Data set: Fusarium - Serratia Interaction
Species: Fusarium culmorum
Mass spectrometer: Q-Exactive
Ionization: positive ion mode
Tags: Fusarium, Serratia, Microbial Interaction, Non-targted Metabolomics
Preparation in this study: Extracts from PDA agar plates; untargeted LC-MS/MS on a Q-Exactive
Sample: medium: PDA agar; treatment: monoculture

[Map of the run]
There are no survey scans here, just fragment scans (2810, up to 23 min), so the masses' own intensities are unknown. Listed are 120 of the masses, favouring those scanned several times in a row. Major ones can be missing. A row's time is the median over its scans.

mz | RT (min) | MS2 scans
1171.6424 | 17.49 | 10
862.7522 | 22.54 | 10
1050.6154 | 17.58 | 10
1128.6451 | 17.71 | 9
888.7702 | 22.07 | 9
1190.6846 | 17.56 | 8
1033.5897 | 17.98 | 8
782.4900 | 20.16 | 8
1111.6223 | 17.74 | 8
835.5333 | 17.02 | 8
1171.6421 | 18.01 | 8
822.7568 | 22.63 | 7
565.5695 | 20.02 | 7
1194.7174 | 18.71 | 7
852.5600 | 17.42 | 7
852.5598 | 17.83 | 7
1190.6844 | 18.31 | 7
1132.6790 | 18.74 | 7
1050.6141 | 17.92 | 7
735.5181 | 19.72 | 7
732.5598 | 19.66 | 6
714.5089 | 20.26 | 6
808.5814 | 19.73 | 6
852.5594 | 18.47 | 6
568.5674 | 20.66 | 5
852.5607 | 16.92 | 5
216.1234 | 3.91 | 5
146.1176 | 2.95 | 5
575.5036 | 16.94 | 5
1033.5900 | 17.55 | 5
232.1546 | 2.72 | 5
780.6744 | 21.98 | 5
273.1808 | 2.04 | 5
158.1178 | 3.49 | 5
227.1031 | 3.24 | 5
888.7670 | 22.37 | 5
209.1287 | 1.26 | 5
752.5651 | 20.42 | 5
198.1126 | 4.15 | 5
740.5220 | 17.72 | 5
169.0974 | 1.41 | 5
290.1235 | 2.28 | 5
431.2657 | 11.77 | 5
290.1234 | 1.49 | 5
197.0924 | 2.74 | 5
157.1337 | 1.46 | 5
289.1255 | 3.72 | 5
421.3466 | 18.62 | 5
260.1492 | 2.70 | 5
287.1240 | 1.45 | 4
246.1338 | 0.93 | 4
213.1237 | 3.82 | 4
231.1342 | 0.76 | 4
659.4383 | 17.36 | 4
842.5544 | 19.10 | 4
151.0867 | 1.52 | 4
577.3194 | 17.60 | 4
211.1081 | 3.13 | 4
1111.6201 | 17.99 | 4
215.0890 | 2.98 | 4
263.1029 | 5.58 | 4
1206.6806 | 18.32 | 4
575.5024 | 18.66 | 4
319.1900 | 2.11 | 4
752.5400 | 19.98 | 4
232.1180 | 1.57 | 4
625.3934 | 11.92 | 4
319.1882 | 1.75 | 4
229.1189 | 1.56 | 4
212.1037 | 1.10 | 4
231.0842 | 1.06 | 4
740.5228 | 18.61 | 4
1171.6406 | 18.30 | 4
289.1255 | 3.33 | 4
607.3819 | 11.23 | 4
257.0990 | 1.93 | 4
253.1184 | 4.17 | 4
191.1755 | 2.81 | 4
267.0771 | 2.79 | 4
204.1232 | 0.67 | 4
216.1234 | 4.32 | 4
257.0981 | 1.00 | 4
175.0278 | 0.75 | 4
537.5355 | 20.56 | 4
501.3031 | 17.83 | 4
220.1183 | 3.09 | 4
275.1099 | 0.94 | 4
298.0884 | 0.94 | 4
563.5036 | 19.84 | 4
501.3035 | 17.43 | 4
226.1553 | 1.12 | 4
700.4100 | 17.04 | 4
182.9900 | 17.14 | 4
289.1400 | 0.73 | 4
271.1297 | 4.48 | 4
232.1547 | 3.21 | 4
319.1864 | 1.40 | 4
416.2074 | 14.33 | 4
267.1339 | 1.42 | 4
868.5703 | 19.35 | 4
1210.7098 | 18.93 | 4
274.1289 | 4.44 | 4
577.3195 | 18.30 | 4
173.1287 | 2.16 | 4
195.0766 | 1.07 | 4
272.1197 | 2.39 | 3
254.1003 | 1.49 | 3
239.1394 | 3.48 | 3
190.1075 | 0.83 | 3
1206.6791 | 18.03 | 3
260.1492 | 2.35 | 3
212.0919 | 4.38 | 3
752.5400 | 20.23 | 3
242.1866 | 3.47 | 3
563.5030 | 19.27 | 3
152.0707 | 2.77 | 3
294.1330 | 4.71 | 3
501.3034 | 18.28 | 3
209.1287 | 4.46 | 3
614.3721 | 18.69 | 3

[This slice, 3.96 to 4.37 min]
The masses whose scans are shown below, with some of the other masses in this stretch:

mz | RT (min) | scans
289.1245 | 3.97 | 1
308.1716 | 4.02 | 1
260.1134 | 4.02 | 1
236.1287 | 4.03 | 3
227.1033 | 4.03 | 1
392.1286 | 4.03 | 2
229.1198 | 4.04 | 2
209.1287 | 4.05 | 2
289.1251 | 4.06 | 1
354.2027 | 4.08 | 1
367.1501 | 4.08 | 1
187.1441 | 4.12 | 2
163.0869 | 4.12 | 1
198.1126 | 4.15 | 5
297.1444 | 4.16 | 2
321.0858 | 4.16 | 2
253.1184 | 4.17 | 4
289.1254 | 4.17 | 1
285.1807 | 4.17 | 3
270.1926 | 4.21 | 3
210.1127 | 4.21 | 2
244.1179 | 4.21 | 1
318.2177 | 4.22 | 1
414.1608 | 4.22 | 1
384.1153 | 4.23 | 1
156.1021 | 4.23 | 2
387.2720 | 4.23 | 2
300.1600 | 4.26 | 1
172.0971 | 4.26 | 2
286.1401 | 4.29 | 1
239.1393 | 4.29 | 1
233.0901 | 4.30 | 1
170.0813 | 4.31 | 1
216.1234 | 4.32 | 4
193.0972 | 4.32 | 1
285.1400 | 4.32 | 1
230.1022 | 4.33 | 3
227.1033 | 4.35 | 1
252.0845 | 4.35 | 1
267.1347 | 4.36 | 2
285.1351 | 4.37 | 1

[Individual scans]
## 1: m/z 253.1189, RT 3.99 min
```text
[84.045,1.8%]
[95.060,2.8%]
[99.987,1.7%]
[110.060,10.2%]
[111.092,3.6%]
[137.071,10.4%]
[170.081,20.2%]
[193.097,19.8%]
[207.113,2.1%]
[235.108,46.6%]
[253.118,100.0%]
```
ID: Ion formula C12H17N2O4+; adduct and structure open.
Possible structures for C12H16N2O4 [M+H]+ (probability): 3-ethyl-2,5-pyrazinedipropanoic acid, CCc1nc(CCC(=O)O)cnc1CCC(=O)O, p=19% | CC(=O)CC(=O)CN=CC=NCC(=O)CC(C)=O, p=8% | other, p=73%
Peak assignments: 95.060 C5H7N2+ | 110.060 C6H8NO+ | 111.092 C6H11N2+ | 137.071 C7H9N2O+ | 170.081 C8H12NO3+ (loss of C4H5NO) | 193.097 C10H13N2O2+ (loss of C2H4O2) | 207.113 C11H15N2O2+ (loss of CH2O2) | 235.108 C12H15N2O3+ (loss of H2O) | 253.118 C12H17N2O4+ (precursor)

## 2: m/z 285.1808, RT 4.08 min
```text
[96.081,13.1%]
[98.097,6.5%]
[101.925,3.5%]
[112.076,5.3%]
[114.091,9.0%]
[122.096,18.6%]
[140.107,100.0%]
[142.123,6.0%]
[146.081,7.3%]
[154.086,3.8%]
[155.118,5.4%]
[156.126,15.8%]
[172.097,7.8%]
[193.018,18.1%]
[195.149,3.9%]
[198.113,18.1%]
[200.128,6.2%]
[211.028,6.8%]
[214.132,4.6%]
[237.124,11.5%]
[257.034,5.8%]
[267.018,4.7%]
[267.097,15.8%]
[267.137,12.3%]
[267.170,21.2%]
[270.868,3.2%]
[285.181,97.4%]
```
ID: Ion formula C14H25N2O4+; adduct and structure open.
Peak assignments: 96.081 C6H10N+ | 98.097 C6H12N+ | 112.076 C6H10NO+ | 114.091 C6H12NO+ | 122.096 C8H12N+ | 140.107 C8H14NO+ | 142.123 C8H16NO+ | 146.081 C6H12NO3+ | 155.118 C8H15N2O+ | 172.097 C8H14NO3+ | 198.113 C10H16NO3+ (loss of C4H9NO) | 200.128 C10H18NO3+ (loss of C4H7NO) | 237.124 C12H17N2O3+ | 267.170 C14H23N2O3+ (loss of H2O) | 285.181 C14H25N2O4+ (precursor)

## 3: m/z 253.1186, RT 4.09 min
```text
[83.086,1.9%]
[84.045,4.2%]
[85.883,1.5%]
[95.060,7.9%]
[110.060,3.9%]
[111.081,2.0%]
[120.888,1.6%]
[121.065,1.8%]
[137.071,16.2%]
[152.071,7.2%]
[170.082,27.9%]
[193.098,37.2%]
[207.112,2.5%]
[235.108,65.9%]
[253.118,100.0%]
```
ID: Ion formula C12H17N2O4+; adduct and structure open.
Possible structures for C12H16N2O4 [M+H]+ (probability): 3-ethyl-2,5-pyrazinedipropanoic acid, CCc1nc(CCC(=O)O)cnc1CCC(=O)O, p=19% | CC(=O)CC(=O)CN=CC=NCC(=O)CC(C)=O, p=8% | other, p=73%
Peak assignments: 84.045 C4H6NO+ | 95.060 C5H7N2+ | 110.060 C6H8NO+ | 137.071 C7H9N2O+ | 152.071 C8H10NO2+ | 170.082 C8H12NO3+ (loss of C4H5NO) | 193.098 C10H13N2O2+ (loss of C2H4O2) | 235.108 C12H15N2O3+ (loss of H2O) | 253.118 C12H17N2O4+ (precursor)

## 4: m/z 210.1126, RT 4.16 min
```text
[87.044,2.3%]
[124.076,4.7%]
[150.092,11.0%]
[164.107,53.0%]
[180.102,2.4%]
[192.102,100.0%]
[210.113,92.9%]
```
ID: C11H16NO3+; most likely C11H15NO3 as [M+H]+. No structure assigned.
Possible structures for C11H15NO3 [M+H]+ (probability): C=CC1C(O)OC=C2C(=O)N(C)CCC21, p=12% | 1-methyl-2-oxo-1-azaspiro[4.5]dec-6-ene-9-carboxylic acid, CN1C(=O)CCC12C=CCC(C(=O)O)C2, p=5% | other, p=83%
Peak assignments: 124.076 C7H10NO+ (loss of C4H6O2) | 150.092 C9H12NO+ (loss of C2H4O2) | 164.107 C10H14NO+ (loss of CH2O2) | 192.102 C11H14NO2+ (loss of H2O) | 210.113 C11H16NO3+ (precursor)

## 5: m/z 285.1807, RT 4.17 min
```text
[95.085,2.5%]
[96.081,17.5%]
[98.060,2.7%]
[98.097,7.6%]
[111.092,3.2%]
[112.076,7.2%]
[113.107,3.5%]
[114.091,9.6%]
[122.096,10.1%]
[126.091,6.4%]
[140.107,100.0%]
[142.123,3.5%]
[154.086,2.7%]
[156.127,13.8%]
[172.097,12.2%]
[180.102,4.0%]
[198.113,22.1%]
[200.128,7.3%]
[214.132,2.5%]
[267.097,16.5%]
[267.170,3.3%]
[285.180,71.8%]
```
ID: Ion formula C14H25N2O4+; adduct and structure open.
Peak assignments: 96.081 C6H10N+ | 98.097 C6H12N+ | 112.076 C6H10NO+ | 114.091 C6H12NO+ | 122.096 C8H12N+ | 126.091 C7H12NO+ | 140.107 C8H14NO+ | 172.097 C8H14NO3+ | 198.113 C10H16NO3+ (loss of C4H9NO) | 200.128 C10H18NO3+ (loss of C4H7NO) | 285.180 C14H25N2O4+ (precursor)

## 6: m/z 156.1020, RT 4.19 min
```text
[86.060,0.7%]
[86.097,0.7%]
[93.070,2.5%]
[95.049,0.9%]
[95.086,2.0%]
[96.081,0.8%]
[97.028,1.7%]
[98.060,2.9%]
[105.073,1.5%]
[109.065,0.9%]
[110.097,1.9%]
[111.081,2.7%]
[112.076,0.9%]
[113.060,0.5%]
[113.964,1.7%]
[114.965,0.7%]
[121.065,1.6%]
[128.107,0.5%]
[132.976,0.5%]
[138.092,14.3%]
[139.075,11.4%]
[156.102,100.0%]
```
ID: Ion formula C8H14NO2+; adduct and structure open.
Peak assignments: 86.060 C4H8NO+ (loss of C4H6O) | 86.097 C5H12N+ (loss of C3H2O2) | 93.070 C7H9+ (loss of CH5NO2) | 95.049 C6H7O+ (loss of C2H7NO) | 95.086 C7H11+ (loss of CH3NO2) | 96.081 C6H10N+ (loss of C2H4O2) | 97.028 C5H5O2+ (loss of C3H9N) | 98.060 C5H8NO+ (loss of C3H6O) | 109.065 C7H9O+ (loss of CH5NO) | 110.097 C7H12N+ (loss of CH2O2) | 111.081 C7H11O+ (loss of CH3NO) | 112.076 C6H10NO+ (loss of C2H4O) | 121.065 C8H9O+ (loss of H2O + NH3) | 138.092 C8H12NO+ (loss of H2O) | 139.075 C8H11O2+ (loss of NH3) | 156.102 C8H14NO2+ (precursor)

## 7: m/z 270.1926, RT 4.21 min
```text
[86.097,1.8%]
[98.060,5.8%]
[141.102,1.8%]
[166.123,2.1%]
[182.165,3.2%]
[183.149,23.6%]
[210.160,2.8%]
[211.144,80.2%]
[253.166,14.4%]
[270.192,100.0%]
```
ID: Ion formula C12H24N5O2+; adduct and structure open.
Peak assignments: 98.060 C5H8NO+ | 182.165 C10H20N3+ (loss of C2H4N2O2) | 183.149 C10H19N2O+ (loss of C2H5N3O) | 211.144 C11H19N2O2+ (loss of CH5N3) | 253.166 C12H21N4O2+ (loss of NH3) | 270.192 C12H24N5O2+ (precursor)

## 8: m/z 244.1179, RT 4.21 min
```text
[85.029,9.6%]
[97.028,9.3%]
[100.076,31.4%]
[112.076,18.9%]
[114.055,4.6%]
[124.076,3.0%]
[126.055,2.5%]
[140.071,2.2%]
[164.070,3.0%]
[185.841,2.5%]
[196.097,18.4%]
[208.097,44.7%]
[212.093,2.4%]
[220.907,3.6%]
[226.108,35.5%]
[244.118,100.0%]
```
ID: Ion formula C11H18NO5+; adduct and structure open.
Possible structures for C11H19NO6 [M+H-H2O]+ (probability): O=C1CCCCN1CC1(O)OC(CO)C(O)C1O (in silico), p=9% | O=C1CCCCN1CC1(O)OCC(O)C(O)C1O (in silico), p=4% | other, p=87%
Peak assignments: 85.029 C4H5O2+ | 97.028 C5H5O2+ | 100.076 C5H10NO+ | 112.076 C6H10NO+ | 114.055 C5H8NO2+ | 124.076 C7H10NO+ | 126.055 C6H8NO2+ | 140.071 C7H10NO2+ | 164.070 C9H10NO2+ | 196.097 C10H14NO3+ (loss of CH4O2) | 208.097 C11H14NO3+ (loss of 2 H2O) | 212.093 C10H14NO4+ (loss of CH4O) | 226.108 C11H16NO4+ (loss of H2O) | 244.118 C11H18NO5+ (precursor)

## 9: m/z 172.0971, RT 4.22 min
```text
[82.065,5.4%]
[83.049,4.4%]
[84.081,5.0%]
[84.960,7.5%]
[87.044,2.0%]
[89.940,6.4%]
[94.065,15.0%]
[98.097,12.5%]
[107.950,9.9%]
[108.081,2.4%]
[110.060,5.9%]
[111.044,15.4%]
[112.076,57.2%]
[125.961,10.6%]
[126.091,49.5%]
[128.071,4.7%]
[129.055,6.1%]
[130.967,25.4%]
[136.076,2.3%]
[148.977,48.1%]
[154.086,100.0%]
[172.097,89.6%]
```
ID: C8H14NO3+; most likely C8H13NO3 as [M+H]+. No structure assigned.
Peak assignments: 82.065 C5H8N+ (loss of C3H6O3) | 83.049 C5H7O+ (loss of C3H7NO2) | 84.081 C5H10N+ (loss of C3H4O3) | 94.065 C6H8N+ (loss of C2H6O3) | 98.097 C6H12N+ (loss of C2H2O3) | 110.060 C6H8NO+ (loss of C2H6O2) | 111.044 C6H7O2+ (loss of C2H7NO) | 112.076 C6H10NO+ (loss of C2H4O2) | 126.091 C7H12NO+ (loss of CH2O2) | 128.071 C6H10NO2+ (loss of C2H4O) | 129.055 C6H9O3+ (loss of C2H5N) | 154.086 C8H12NO2+ (loss of H2O) | 172.097 C8H14NO3+ (precursor)

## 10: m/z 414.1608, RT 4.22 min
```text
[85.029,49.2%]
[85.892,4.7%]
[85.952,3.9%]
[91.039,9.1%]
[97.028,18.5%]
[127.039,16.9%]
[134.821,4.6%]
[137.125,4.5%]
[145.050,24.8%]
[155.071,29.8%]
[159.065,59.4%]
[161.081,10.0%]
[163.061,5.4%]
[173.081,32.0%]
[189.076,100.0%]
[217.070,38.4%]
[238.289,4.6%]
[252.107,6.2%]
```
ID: Precursor ion composition C15H28NO12+; no structure assigned.
Peak assignments: 85.029 C4H5O2+ | 91.039 C3H7O3+ | 97.028 C5H5O2+ | 127.039 C6H7O3+ | 145.050 C6H9O4+ | 155.071 C8H11O3+ | 159.065 C7H11O4+ | 161.081 C7H13O4+ | 163.061 C6H11O5+ | 173.081 C8H13O4+ | 189.076 C8H13O5+ | 217.070 C9H13O6+ | 252.107 C9H18NO7+

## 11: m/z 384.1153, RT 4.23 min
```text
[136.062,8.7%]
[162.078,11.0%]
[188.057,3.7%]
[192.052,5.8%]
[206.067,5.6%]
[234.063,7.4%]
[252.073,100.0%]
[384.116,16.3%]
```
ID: Level 2: S-N6-succinyladenosine | C14H17N5O8 | [M+H]+ | C(CC(=O)O)(Nc1ncnc2c1ncn2C1OC(CO)C(O)C1O)C(=O)O.
Peak assignments: 136.062 C5H6N5+ protonated adenine | 162.078 C7H8N5+ | 188.057 C8H6N5O+ | 192.052 C7H6N5O2+ | 206.067 C8H8N5O2+ | 234.063 C9H8N5O3+ | 252.073 C9H10N5O4+ from *n1cnc2c(NC(CC(=O)O)C(=O)O)ncnc21 | 384.116 C14H18N5O8+ (precursor)

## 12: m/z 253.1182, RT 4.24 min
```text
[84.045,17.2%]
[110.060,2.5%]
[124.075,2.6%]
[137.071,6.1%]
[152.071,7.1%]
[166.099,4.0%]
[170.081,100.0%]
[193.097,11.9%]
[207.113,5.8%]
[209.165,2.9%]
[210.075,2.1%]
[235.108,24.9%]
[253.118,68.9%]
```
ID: Ion formula C12H17N2O4+; adduct and structure open.
Possible structures for C12H16N2O4 [M+H]+ (probability): 3-ethyl-2,5-pyrazinedipropanoic acid, CCc1nc(CCC(=O)O)cnc1CCC(=O)O, p=19% | CC(=O)CC(=O)CN=CC=NCC(=O)CC(C)=O, p=8% | other, p=73%
Peak assignments: 84.045 C4H6NO+ | 137.071 C7H9N2O+ | 152.071 C8H10NO2+ | 170.081 C8H12NO3+ (loss of C4H5NO) | 193.097 C10H13N2O2+ (loss of C2H4O2) | 207.113 C11H15N2O2+ (loss of CH2O2) | 235.108 C12H15N2O3+ (loss of H2O) | 253.118 C12H17N2O4+ (precursor)

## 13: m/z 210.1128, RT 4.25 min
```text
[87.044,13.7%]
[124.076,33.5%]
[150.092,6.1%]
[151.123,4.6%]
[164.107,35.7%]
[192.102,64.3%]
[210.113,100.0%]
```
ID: Ion formula C11H16NO3+; adduct and structure open.
Peak assignments: 87.044 C4H7O2+ | 124.076 C7H10NO+ (loss of C4H6O2) | 150.092 C9H12NO+ (loss of C2H4O2) | 164.107 C10H14NO+ (loss of CH2O2) | 192.102 C11H14NO2+ (loss of H2O) | 210.113 C11H16NO3+ (precursor)

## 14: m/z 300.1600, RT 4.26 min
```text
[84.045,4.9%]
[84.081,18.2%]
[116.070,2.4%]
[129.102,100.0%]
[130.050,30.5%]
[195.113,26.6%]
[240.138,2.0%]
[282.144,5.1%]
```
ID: By mass alone: 130.050 C5H8NO3+, 129.102 C6H13N2O+, 84.081 C5H10N+. No formula scored well. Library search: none.

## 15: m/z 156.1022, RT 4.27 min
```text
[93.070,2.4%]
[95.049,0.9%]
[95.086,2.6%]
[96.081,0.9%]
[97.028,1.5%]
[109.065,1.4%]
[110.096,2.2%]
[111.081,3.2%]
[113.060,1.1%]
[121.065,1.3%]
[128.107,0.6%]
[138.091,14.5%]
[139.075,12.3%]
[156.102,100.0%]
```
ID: Ion formula C8H14NO2+; adduct and structure open.
Peak assignments: 93.070 C7H9+ (loss of CH5NO2) | 95.049 C6H7O+ (loss of C2H7NO) | 95.086 C7H11+ (loss of CH3NO2) | 96.081 C6H10N+ (loss of C2H4O2) | 97.028 C5H5O2+ (loss of C3H9N) | 109.065 C7H9O+ (loss of CH5NO) | 110.096 C7H12N+ (loss of CH2O2) | 111.081 C7H11O+ (loss of CH3NO) | 113.060 C6H9O2+ (loss of C2H5N) | 121.065 C8H9O+ (loss of H2O + NH3) | 128.107 C7H14NO+ (loss of CO) | 138.091 C8H12NO+ (loss of H2O) | 139.075 C8H11O2+ (loss of NH3) | 156.102 C8H14NO2+ (precursor)

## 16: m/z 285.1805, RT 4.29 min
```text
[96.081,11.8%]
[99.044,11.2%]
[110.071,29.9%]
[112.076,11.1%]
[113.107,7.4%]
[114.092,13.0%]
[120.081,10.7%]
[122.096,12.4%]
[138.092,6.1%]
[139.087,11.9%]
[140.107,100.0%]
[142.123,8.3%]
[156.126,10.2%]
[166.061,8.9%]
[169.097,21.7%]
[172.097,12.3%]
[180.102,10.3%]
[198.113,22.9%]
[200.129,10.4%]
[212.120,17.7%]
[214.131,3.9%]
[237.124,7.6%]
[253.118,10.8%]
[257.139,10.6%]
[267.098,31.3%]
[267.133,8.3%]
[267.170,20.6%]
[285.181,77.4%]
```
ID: Ion formula probably C14H25N2O4+. This scan alone may not settle the call.
Peak assignments: 96.081 C6H10N+ | 99.044 C5H7O2+ | 112.076 C6H10NO+ | 113.107 C6H13N2+ | 114.092 C6H12NO+ | 120.081 C8H10N+ | 122.096 C8H12N+ | 138.092 C8H12NO+ | 139.087 C7H11N2O+ | 140.107 C8H14NO+ | 142.123 C8H16NO+ | 169.097 C8H13N2O2+ | 172.097 C8H14NO3+ | 180.102 C10H14NO2+ | 198.113 C10H16NO3+ (loss of C4H9NO) | 200.129 C10H18NO3+ (loss of C4H7NO) | 237.124 C12H17N2O3+ | 267.170 C14H23N2O3+ (loss of H2O) | 285.181 C14H25N2O4+ (precursor)

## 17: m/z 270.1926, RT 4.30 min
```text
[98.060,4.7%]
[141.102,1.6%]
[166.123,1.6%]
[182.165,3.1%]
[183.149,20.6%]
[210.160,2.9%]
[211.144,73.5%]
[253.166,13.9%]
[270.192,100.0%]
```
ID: Ion formula C12H24N5O2+; adduct and structure open. Likely class: Carboxylic acids and derivatives.
Peak assignments: 98.060 C5H8NO+ | 182.165 C10H20N3+ (loss of C2H4N2O2) | 183.149 C10H19N2O+ (loss of C2H5N3O) | 211.144 C11H19N2O2+ (loss of CH5N3) | 253.166 C12H21N4O2+ (loss of NH3) | 270.192 C12H24N5O2+ (precursor)

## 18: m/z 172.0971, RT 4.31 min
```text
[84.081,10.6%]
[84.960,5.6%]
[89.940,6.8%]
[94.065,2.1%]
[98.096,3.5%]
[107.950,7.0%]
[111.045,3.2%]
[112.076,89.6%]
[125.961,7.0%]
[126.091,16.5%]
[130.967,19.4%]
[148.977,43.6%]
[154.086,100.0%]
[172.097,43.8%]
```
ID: C8H14NO3+; most likely C8H13NO3 as [M+H]+. No structure assigned.
Peak assignments: 84.081 C5H10N+ (loss of C3H4O3) | 112.076 C6H10NO+ (loss of C2H4O2) | 126.091 C7H12NO+ (loss of CH2O2) | 154.086 C8H12NO2+ (loss of H2O) | 172.097 C8H14NO3+ (precursor)

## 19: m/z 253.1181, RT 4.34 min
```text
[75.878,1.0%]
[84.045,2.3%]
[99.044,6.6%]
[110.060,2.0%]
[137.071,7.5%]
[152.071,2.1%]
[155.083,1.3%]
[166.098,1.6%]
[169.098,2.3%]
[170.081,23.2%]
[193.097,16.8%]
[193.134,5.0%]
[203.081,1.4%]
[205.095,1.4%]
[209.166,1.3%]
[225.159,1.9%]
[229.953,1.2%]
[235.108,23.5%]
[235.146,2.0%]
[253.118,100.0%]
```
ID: Ion formula C12H17N2O4+; adduct and structure open.
Peak assignments: 84.045 C4H6NO+ | 99.044 C5H7O2+ | 110.060 C6H8NO+ | 137.071 C7H9N2O+ | 152.071 C8H10NO2+ | 155.083 C7H11N2O2+ (loss of C5H6O2) | 169.098 C8H13N2O2+ (loss of C4H4O2) | 170.081 C8H12NO3+ (loss of C4H5NO) | 193.097 C10H13N2O2+ (loss of C2H4O2) | 203.081 C11H11N2O2+ | 235.108 C12H15N2O3+ (loss of H2O) | 253.118 C12H17N2O4+ (precursor)

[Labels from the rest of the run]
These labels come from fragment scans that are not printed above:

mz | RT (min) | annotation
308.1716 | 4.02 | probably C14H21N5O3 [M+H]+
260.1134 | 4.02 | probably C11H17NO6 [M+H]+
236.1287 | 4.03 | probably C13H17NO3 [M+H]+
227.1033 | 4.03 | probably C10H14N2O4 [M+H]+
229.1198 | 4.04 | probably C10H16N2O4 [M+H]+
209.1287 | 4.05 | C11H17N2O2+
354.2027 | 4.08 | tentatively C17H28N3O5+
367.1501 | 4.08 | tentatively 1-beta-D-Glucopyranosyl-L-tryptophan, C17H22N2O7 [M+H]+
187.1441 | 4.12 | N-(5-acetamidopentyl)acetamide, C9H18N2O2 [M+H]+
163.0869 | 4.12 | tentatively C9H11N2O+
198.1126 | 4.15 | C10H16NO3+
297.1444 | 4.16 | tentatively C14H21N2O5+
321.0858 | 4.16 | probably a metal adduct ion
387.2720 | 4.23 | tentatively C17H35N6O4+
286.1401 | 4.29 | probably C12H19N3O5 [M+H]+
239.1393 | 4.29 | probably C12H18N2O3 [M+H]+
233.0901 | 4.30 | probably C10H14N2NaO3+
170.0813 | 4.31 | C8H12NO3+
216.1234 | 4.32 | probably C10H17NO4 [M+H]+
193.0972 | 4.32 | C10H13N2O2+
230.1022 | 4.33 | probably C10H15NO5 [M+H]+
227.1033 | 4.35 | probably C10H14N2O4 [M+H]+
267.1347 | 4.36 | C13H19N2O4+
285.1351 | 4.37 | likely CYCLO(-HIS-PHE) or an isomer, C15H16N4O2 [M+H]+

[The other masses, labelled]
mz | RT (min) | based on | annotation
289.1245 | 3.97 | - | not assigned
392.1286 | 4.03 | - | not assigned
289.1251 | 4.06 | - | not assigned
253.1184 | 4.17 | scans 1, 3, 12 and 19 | C12H17N2O4+
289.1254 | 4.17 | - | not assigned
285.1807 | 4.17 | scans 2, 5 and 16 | C14H25N2O4+
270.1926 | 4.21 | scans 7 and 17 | C12H24N5O2+
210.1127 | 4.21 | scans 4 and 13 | probably C11H15NO3 [M+H]+
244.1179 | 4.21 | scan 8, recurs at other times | C11H18NO5+ (perhaps background, or a peak's tail)
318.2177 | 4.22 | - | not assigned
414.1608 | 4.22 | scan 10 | C15H28NO12+
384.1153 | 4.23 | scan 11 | putatively S-N6-succinyladenosine, C14H17N5O8 [M+H]+
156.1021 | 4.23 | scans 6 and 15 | C8H14NO2+
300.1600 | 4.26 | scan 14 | not assigned
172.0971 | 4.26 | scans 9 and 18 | probably C8H13NO3 [M+H]+
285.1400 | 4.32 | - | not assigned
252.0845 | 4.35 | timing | probably [M+Na]+ of the molecule that gives 230.1022 (C10H15NO5)

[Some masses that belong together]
- At 4.33 min, 2 masses probably come from one molecule, C10H15NO5: 230.1022 [M+H]+ and 252.0845 [M+Na]+.